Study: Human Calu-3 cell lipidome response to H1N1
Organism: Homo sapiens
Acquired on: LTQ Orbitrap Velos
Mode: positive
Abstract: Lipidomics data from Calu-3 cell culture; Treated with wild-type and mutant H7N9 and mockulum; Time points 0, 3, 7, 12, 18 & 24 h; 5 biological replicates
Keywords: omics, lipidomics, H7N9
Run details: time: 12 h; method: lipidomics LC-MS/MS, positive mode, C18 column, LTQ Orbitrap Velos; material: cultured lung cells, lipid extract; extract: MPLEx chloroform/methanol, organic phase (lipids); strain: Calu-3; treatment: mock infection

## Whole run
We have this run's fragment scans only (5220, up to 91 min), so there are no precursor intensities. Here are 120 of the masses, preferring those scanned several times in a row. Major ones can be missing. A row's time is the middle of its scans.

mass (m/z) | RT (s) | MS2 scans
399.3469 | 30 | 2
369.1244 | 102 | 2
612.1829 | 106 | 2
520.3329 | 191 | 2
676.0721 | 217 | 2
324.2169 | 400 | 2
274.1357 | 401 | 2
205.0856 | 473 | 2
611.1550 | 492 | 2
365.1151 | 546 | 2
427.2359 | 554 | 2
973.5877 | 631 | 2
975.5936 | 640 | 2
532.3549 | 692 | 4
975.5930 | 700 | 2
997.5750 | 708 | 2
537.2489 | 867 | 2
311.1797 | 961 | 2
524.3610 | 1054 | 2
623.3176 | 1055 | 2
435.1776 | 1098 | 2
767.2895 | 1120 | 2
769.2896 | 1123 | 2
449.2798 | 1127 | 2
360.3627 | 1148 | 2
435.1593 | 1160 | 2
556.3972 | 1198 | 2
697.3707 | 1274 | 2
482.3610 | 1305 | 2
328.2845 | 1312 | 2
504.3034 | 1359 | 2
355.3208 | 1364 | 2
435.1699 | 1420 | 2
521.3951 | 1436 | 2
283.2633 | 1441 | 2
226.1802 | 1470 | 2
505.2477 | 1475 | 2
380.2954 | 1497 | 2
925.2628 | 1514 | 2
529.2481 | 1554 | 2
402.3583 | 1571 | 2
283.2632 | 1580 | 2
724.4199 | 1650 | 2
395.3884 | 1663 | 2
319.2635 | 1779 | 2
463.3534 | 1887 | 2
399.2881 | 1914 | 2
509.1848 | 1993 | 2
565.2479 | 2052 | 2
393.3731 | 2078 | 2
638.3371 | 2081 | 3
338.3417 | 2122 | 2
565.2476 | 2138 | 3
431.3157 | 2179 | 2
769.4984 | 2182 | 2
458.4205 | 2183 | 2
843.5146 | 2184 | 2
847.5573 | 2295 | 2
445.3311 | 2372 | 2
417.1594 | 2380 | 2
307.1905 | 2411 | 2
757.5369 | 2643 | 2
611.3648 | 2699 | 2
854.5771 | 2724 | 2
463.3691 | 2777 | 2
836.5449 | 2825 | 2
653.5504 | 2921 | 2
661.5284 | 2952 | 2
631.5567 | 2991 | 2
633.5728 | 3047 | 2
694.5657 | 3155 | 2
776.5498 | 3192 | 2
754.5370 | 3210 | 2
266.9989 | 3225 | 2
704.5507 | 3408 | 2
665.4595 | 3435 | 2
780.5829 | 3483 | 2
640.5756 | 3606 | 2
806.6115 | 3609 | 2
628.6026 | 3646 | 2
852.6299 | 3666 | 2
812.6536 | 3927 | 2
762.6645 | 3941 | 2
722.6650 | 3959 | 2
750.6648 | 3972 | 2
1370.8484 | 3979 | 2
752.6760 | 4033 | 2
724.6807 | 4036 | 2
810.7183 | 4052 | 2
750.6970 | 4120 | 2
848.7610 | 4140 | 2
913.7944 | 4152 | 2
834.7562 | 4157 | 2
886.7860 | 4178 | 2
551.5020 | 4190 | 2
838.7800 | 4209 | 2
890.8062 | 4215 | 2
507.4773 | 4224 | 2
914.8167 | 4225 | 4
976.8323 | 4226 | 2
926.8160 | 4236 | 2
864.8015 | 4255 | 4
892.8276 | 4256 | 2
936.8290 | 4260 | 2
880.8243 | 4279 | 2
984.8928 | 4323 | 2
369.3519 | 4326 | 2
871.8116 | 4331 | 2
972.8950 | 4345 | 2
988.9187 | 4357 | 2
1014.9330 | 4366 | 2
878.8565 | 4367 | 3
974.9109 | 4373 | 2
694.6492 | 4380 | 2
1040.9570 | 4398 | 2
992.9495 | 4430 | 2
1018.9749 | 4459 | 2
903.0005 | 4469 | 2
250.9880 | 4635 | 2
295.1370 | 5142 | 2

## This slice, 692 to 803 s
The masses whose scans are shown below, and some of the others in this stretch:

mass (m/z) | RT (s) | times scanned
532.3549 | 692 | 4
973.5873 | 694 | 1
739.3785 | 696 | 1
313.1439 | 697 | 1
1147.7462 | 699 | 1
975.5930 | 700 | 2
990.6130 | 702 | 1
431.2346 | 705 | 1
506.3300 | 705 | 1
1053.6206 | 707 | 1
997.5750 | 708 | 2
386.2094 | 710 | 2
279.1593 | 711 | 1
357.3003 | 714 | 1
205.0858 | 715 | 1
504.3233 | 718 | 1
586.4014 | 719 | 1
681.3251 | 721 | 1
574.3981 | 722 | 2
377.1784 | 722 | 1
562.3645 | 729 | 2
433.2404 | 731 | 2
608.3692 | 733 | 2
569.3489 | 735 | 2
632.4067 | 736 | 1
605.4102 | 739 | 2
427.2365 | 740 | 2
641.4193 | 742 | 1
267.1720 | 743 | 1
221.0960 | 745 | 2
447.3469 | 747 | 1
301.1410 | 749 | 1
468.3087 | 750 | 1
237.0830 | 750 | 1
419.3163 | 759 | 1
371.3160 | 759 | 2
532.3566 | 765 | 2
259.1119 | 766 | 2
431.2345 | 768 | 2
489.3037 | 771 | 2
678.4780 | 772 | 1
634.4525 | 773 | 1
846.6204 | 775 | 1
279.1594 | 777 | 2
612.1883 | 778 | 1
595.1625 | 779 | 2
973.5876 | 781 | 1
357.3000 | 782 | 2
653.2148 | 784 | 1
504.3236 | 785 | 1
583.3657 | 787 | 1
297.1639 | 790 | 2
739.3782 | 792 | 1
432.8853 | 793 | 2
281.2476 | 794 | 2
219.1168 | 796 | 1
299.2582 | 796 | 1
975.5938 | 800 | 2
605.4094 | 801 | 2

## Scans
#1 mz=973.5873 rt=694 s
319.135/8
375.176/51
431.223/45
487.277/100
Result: Ion formula probably C58H87O8P2+. This scan alone may not settle the call. Estimated probability 0.82.
Fragment ions: 431.223 C28H31O4+

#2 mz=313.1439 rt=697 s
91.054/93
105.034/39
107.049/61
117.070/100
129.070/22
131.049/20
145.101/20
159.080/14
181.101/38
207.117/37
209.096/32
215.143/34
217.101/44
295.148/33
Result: Ion formula probably C19H21O4+. Estimated probability 0.50.
Fragment ions: 91.054 C7H7+; 105.034 C7H5O+; 107.049 C7H7O+; 117.070 C9H9+; 129.070 C10H9+; 131.049 C9H7O+; 145.101 C11H13+; 159.080 C11H11O+; 181.101 C14H13+; 207.117 C16H15+; 209.096 C15H13O+; 215.143 C15H19O+ (C4H2O3 lost); 217.101 C17H13+

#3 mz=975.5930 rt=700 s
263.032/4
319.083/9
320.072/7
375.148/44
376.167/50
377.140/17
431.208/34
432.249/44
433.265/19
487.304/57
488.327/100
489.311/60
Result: Ion formula probably C58H87O8P2+. What was isolated is the M+2 isotope of that ion.

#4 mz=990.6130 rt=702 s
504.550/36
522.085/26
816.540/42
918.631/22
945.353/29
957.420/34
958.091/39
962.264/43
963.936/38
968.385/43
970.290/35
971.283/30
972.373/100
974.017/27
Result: Ion formula probably C58H90NO8P2+. This ion alone may not settle the call. Much of the strong signal is not assigned to this ion.

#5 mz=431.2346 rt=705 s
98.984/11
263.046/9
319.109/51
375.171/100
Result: Mass differences fit C4H8 to 375.171. Formula candidates: C25H36O4P+, score 0.70. The first would be C25H35O4P as [M+H]+. Assuming C25H36O4P+: peaks explained: 375.171 C21H28O4P+, 319.109 C17H20O4P+, 263.046 C13H12O4P+, 98.984 H4O4P+.

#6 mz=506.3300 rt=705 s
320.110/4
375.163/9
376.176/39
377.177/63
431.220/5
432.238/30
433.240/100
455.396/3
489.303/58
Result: Mass differences fit NH3 to 489.303. Formula candidates: C29H48NO4S+, score 0.55; C32H45ClN3+, score 0.10. Assuming C29H48NO4S+: fragment formulas: 489.303 C29H45O4S+, 433.240 C25H37O4S+, 377.177 C21H29O4S+.

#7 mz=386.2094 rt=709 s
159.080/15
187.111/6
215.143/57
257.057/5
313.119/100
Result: Formula candidates: C19H33NO5P+, score 0.73; C24H29NNaO2+, score 0.08. The first would be C19H32NO5P as [M+H]+. Assuming C19H33NO5P+: assigned ions: 313.119 C15H22O5P+, 257.057 C11H14O5P+, 215.143 C15H19O+, 187.111 C13H15O+, 159.080 C11H11O+.

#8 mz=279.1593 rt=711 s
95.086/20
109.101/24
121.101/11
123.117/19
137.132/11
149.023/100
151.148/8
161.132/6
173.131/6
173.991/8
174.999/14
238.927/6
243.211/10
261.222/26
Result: C16H23O4+; most likely C16H22O4 as [M+H]+. No structure assigned. Estimated probability 0.90. Likely class: Benzene and substituted derivatives. This scan alone may not settle the call.
Fragment ions: 95.086 C7H11+; 109.101 C8H13+; 121.101 C9H13+; 123.117 C9H15+; 137.132 C10H17+; 149.023 C8H5O3+; 151.148 C11H19+; 161.132 C12H17+

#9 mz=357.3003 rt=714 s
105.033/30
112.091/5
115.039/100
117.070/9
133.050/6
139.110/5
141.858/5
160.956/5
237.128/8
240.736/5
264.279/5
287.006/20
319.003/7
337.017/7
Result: By mass alone: 117.070 C9H9+, 115.039 C5H7O3+. Formula candidates: C21H41O4+, score 0.49.

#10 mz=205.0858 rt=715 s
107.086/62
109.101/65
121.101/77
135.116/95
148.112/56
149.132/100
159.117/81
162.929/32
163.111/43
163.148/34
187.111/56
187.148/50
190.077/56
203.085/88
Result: Ion formula probably C12H13O3+. This spectrum alone may not be enough to confirm it.

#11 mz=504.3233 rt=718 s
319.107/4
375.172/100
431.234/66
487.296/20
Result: Ion formula probably C29H47NO4P+. Estimated probability 0.59.
Structure candidates for C29H43O4P [M+NH4]+, most likely first: CC(C)(C)c1cc2c(c(C(C)(C)C)c1)OP(=O)(O)Oc1c(cc(C(C)(C)C)cc1C(C)(C)C)C2 0.38; other 0.62
Fragment ions: 375.172 C21H28O4P+; 431.234 C25H36O4P+ (C4H11N lost); 487.296 C29H44O4P+ (NH3 lost)

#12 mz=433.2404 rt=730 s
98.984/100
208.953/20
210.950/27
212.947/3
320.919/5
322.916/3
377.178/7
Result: Ion formula probably C28H34ClN2+. This scan alone may not settle the call. Much of the strong signal is not assigned to this ion.

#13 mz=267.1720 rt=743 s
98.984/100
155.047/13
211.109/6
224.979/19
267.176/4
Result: Best structure, with high confidence: Tributyl phosphate, CCCCOP(=O)(OCCCC)OCCCC (C12H27O4P, [M+H]+). Estimated probability 0.90. Likely class: Organic phosphoric acids and derivatives.
Structure candidates for C12H27O4P [M+H]+, most likely first: Tributyl phosphate, CCCCOP(=O)(OCCCC)OCCCC 0.90; other 0.10
Fragment ions: 98.984 H4O4P+; 155.047 C4H12O4P+; 211.109 C8H20O4P+ from *OP(=O)(OCCCC)OCCCC

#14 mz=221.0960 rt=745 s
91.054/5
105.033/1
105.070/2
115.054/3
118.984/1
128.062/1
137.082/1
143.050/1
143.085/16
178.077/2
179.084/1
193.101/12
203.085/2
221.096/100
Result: The ion is C16H13O+. Estimated probability 1.00.
Fragment ions: 91.054 C7H7+; 105.033 C7H5O+; 105.070 C8H9+; 115.054 C9H7+; 143.050 C10H7O+ (C6H6 lost); 178.077 C14H10+•; 193.101 C15H13+ (CO lost); 203.085 C16H11+ (H2O lost); 221.096 precursor

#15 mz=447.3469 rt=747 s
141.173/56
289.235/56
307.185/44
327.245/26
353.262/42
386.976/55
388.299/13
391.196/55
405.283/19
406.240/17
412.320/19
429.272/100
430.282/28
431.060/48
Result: Ion formula probably C28H47O4+. Much of the strong signal is not assigned to this ion.

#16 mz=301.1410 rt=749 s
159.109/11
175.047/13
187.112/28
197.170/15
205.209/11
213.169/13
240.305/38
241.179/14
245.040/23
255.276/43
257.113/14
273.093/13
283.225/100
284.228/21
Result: Ion formula probably C16H22NaO4+.

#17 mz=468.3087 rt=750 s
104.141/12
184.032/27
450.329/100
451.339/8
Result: Ion formula probably C22H47NO7P+. Much of the strong signal is not assigned to this ion.

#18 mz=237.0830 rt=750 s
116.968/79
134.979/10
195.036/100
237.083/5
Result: Likely inorganic or metal-containing ion. Estimated probability 0.93.

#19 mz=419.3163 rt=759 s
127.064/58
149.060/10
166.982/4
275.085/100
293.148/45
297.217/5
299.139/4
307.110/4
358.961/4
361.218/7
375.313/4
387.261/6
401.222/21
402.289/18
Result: Ion formula probably C26H43O4+. This scan alone may not settle the call. Much of the strong signal is not assigned to this ion.

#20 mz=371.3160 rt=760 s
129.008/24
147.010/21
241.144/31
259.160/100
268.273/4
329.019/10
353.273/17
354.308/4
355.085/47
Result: The ion is C22H43O4+. This scan alone may not settle the call. Much of the strong signal is not assigned to this ion.

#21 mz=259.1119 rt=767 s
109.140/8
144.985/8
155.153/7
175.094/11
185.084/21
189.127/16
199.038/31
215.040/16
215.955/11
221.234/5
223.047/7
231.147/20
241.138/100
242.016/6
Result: The ion is C19H15O+. This scan alone may not settle the call. Much of the strong signal is not assigned to this ion.

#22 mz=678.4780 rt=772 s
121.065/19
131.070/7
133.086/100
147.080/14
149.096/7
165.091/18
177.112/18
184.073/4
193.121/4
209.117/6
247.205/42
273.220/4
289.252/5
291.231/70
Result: [M+NH4]+ of C35H64O11; a weak lead is CCCCCCCCCc1ccc(OCCOCCOCCOCCOCCOCCOCCOCCOCCOCCO)cc1 or something close to it. Estimated probability 0.52. Likely class: Phenol ethers.
Structure candidates for C35H64O11 [M+NH4]+, most likely first: CCCCCCCCCc1ccc(OCCOCCOCCOCCOCCOCCOCCOCCOCCOCCO)cc1 0.18; CC(C)CC(C)CC(C)c1ccc(OCCOCCOCCOCCOCCOCCOCCOCCOCCOCCO)cc1 0.06; CCC(C)CCC(CC)c1ccc(OCCOCCOCCOCCOCCOCCOCCOCCOCCOCCO)cc1 0.06; CCCCCCC(C)(C)c1ccc(OCCOCCOCCOCCOCCOCCOCCOCCOCCOCCO)cc1 0.04; CC(C)CCCCCCc1ccc(OCCOCCOCCOCCOCCOCCOCCOCCOCCOCCO)cc1 0.03; other 0.63
Fragment ions: 121.065 C8H9O+; 131.070 C6H11O3+; 133.086 C6H13O3+; 147.080 C10H11O+; 149.096 C10H13O+; 165.091 C10H13O2+; 177.112 C8H17O4+; 193.121 C12H17O2+; 209.117 C12H17O3+; 247.205 C17H27O+; 273.220 C19H29O+; 289.252 C20H33O+; 291.231 C19H31O2+

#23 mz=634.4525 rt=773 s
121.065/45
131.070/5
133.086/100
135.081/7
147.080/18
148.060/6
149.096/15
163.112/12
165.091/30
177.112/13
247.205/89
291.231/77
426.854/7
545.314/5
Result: Nonoxynol-9, CCCCCCCCCc1ccc(OCCOCCOCCOCCOCCOCCOCCOCCOCCO)cc1 or a close isomer (C33H60O10, [M+NH4]+). Estimated probability 0.97.
Structure candidates for C33H60O10 [M+NH4]+, most likely first: Nonoxynol-9, CCCCCCCCCc1ccc(OCCOCCOCCOCCOCCOCCOCCOCCOCCO)cc1 0.32; CCC(C)CC(C)(CC)c1ccc(OCCOCCOCCOCCOCCOCCOCCOCCOCCO)cc1 0.06; CCC(C)CCC(CC)c1ccc(OCCOCCOCCOCCOCCOCCOCCOCCOCCO)cc1 0.05; CCCCCCC(C)(C)c1ccc(OCCOCCOCCOCCOCCOCCOCCOCCOCCO)cc1 0.04; other 0.53
Fragment ions: 121.065 C8H9O+; 131.070 C6H11O3+; 133.086 C6H13O3+; 135.081 C9H11O+; 147.080 C10H11O+; 149.096 C10H13O+; 163.112 C11H15O+; 165.091 C10H13O2+; 177.112 C8H17O4+; 247.205 C17H27O+; 291.231 C19H31O2+

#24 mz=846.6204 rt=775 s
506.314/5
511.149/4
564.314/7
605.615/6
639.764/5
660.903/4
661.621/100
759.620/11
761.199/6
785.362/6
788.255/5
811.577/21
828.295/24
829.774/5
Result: Ion formula probably C46H89NO10P+.

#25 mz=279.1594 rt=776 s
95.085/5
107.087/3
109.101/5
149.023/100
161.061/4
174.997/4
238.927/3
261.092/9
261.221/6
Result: C16H23O4+; most likely C16H22O4 as [M+H]+. No structure assigned. Estimated probability 0.75. Likely class: Benzene and substituted derivatives. This scan alone may not settle the call.
Structure candidates for C16H22O4 [M+H]+, most likely first: Dibutyl phthalate, CCCCOC(=O)c1ccccc1C(=O)OCCCC 0.25; Octyl hydrogen phthalate, CCCCCCCCOC(=O)c1ccccc1C(=O)O 0.07; Diisobutyl phthalate, CC(C)COC(=O)c1ccccc1C(=O)OCC(C)C 0.06; other 0.62
Fragment ions: 95.085 C7H11+; 109.101 C8H13+; 149.023 C8H5O3+

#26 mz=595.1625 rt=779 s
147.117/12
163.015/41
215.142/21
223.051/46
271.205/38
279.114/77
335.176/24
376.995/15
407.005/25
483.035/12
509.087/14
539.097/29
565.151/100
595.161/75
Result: Mass differences fit CH2O to 565.151. By mass alone: 147.117 C11H15+.

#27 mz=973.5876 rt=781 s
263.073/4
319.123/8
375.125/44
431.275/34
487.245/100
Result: Ion formula probably C58H87O8P2+. This scan alone may not settle the call.

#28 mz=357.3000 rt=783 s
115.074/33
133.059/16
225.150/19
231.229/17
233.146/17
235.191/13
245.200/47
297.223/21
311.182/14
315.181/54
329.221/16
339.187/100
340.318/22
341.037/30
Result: The ion is C21H41O4+. This scan alone may not settle the call.

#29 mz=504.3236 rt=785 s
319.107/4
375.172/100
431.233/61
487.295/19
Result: Ion formula probably C29H47NO4P+. Estimated probability 0.59.
Structure candidates for C29H43O4P [M+NH4]+, most likely first: CC(C)(C)c1cc2c(c(C(C)(C)C)c1)OP(=O)(O)Oc1c(cc(C(C)(C)C)cc1C(C)(C)C)C2 0.38; other 0.62
Fragment ions: 375.172 C21H28O4P+; 431.233 C25H36O4P+ (C4H11N lost); 487.295 C29H44O4P+ (NH3 lost)

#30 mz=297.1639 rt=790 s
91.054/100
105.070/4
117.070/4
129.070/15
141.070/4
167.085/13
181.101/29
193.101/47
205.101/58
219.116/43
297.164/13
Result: The ion is C23H21+. Estimated probability 0.94.
Fragment ions: 91.054 C7H7+; 129.070 C10H9+; 167.085 C13H11+; 181.101 C14H13+; 193.101 C15H13+; 205.101 C16H13+ (C7H8 lost); 219.116 C17H15+ (C6H6 lost); 297.164 precursor

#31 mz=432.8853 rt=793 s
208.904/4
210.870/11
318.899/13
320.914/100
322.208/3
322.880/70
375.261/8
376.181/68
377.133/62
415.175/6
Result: Likely inorganic or metal-containing ion. This scan alone may not settle the call. Estimated probability 0.78.

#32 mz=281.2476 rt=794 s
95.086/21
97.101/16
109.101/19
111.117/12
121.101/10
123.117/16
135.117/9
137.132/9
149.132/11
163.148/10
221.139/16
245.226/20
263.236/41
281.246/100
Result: The ion is C18H33O2+. Estimated probability 1.00.
Fragment ions: 95.086 C7H11+; 97.101 C7H13+; 109.101 C8H13+; 111.117 C8H15+; 121.101 C9H13+; 123.117 C9H15+; 135.117 C10H15+; 137.132 C10H17+; 149.132 C11H17+; 163.148 C12H19+; 245.226 C18H29+ (2 H2O lost); 263.236 C18H31O+ (H2O lost); 281.246 precursor

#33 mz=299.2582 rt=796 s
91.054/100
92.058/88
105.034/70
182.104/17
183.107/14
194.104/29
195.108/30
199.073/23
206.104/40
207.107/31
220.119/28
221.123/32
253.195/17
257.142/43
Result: Ion formula probably C18H35O3+. This ion alone may not settle the call.

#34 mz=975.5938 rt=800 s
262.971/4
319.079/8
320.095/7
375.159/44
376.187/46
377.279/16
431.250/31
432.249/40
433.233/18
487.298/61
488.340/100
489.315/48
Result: Ion formula probably C58H87O8P2+. What was isolated is the M+2 isotope of that ion. Estimated probability 0.74.

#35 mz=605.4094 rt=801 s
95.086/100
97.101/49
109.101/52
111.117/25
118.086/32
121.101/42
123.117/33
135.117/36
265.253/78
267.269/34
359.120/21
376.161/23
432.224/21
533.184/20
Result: By mass alone: 135.117 C10H15+, 123.117 C9H15+, 121.101 C9H13+, 118.086 C5H12NO2+, 111.117 C8H15+, 109.101 C8H13+, 97.101 C7H13+, 95.086 C7H11+.

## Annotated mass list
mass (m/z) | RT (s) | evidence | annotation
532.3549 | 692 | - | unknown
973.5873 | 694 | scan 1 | tentatively C58H87O8P2+
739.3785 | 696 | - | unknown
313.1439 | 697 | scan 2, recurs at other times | tentatively C19H21O4+ (perhaps background, or a peak's tail)
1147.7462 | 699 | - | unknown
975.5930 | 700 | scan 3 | perhaps an isotope peak of C58H87O8P2+
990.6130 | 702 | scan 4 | tentatively C58H90NO8P2+ (the spectrum may be mixed)
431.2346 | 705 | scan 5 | unknown
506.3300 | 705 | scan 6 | unknown
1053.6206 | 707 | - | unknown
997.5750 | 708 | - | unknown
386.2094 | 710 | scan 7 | unknown
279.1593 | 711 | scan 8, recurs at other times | probably C16H22O4 [M+H]+ (perhaps background, or a peak's tail)
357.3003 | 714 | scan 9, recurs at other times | unknown (perhaps background, or a peak's tail)
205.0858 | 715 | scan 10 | tentatively C12H13O3+
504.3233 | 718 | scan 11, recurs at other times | tentatively C29H47NO4P+ (perhaps background, or a peak's tail)
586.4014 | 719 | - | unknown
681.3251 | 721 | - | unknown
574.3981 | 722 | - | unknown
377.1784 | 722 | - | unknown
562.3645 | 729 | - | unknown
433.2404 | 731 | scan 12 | tentatively C28H34ClN2+ (the spectrum may be mixed)
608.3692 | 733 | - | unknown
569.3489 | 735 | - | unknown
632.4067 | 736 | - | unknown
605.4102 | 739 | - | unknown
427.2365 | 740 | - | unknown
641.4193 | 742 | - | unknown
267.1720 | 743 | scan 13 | Tributyl phosphate, C12H27O4P [M+H]+, usually a lab contaminant
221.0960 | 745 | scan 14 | C16H13O+
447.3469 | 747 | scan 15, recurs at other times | tentatively C28H47O4+ (the spectrum may be mixed) (perhaps background, or a peak's tail)
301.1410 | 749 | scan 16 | tentatively C16H22NaO4+
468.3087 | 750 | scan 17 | tentatively C22H47NO7P+ (the spectrum may be mixed)
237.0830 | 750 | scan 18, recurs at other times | probably an inorganic or metal-containing ion (perhaps background, or a peak's tail)
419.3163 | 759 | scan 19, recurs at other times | tentatively C26H43O4+ (the spectrum may be mixed) (perhaps background, or a peak's tail)
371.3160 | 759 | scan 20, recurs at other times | probably C22H43O4+ (the spectrum may be mixed) (perhaps background, or a peak's tail)
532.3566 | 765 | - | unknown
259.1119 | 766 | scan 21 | probably C19H15O+ (the spectrum may be mixed)
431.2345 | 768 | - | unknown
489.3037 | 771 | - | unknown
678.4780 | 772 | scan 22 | tentatively CCCCCCCCCc1ccc(OCCOCCOCCOCCOCCOCCOCCOCCOCCOCCO)cc1 or an isomer, C35H64O11 [M+NH4]+, usually a lab contaminant
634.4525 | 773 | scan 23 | Nonoxynol-9 or an isomer, C33H60O10 [M+NH4]+, usually a lab contaminant
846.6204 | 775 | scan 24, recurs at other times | tentatively C46H89NO10P+ (perhaps background, or a peak's tail)
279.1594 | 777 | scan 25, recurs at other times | probably C16H22O4 [M+H]+ (perhaps background, or a peak's tail)
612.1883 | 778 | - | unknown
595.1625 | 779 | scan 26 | unknown
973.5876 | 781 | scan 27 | tentatively C58H87O8P2+
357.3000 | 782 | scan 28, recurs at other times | probably C21H41O4+ (perhaps background, or a peak's tail)
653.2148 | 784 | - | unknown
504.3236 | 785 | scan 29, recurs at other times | tentatively C29H47NO4P+ (perhaps background, or a peak's tail)
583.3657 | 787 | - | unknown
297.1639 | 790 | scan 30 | C23H21+
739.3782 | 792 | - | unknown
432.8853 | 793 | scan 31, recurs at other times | probably an inorganic or metal-containing ion (perhaps background, or a peak's tail)
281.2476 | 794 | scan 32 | C18H33O2+
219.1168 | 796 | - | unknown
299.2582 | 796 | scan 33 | tentatively C18H35O3+
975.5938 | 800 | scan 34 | perhaps an isotope peak of C58H87O8P2+
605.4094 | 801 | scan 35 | unknown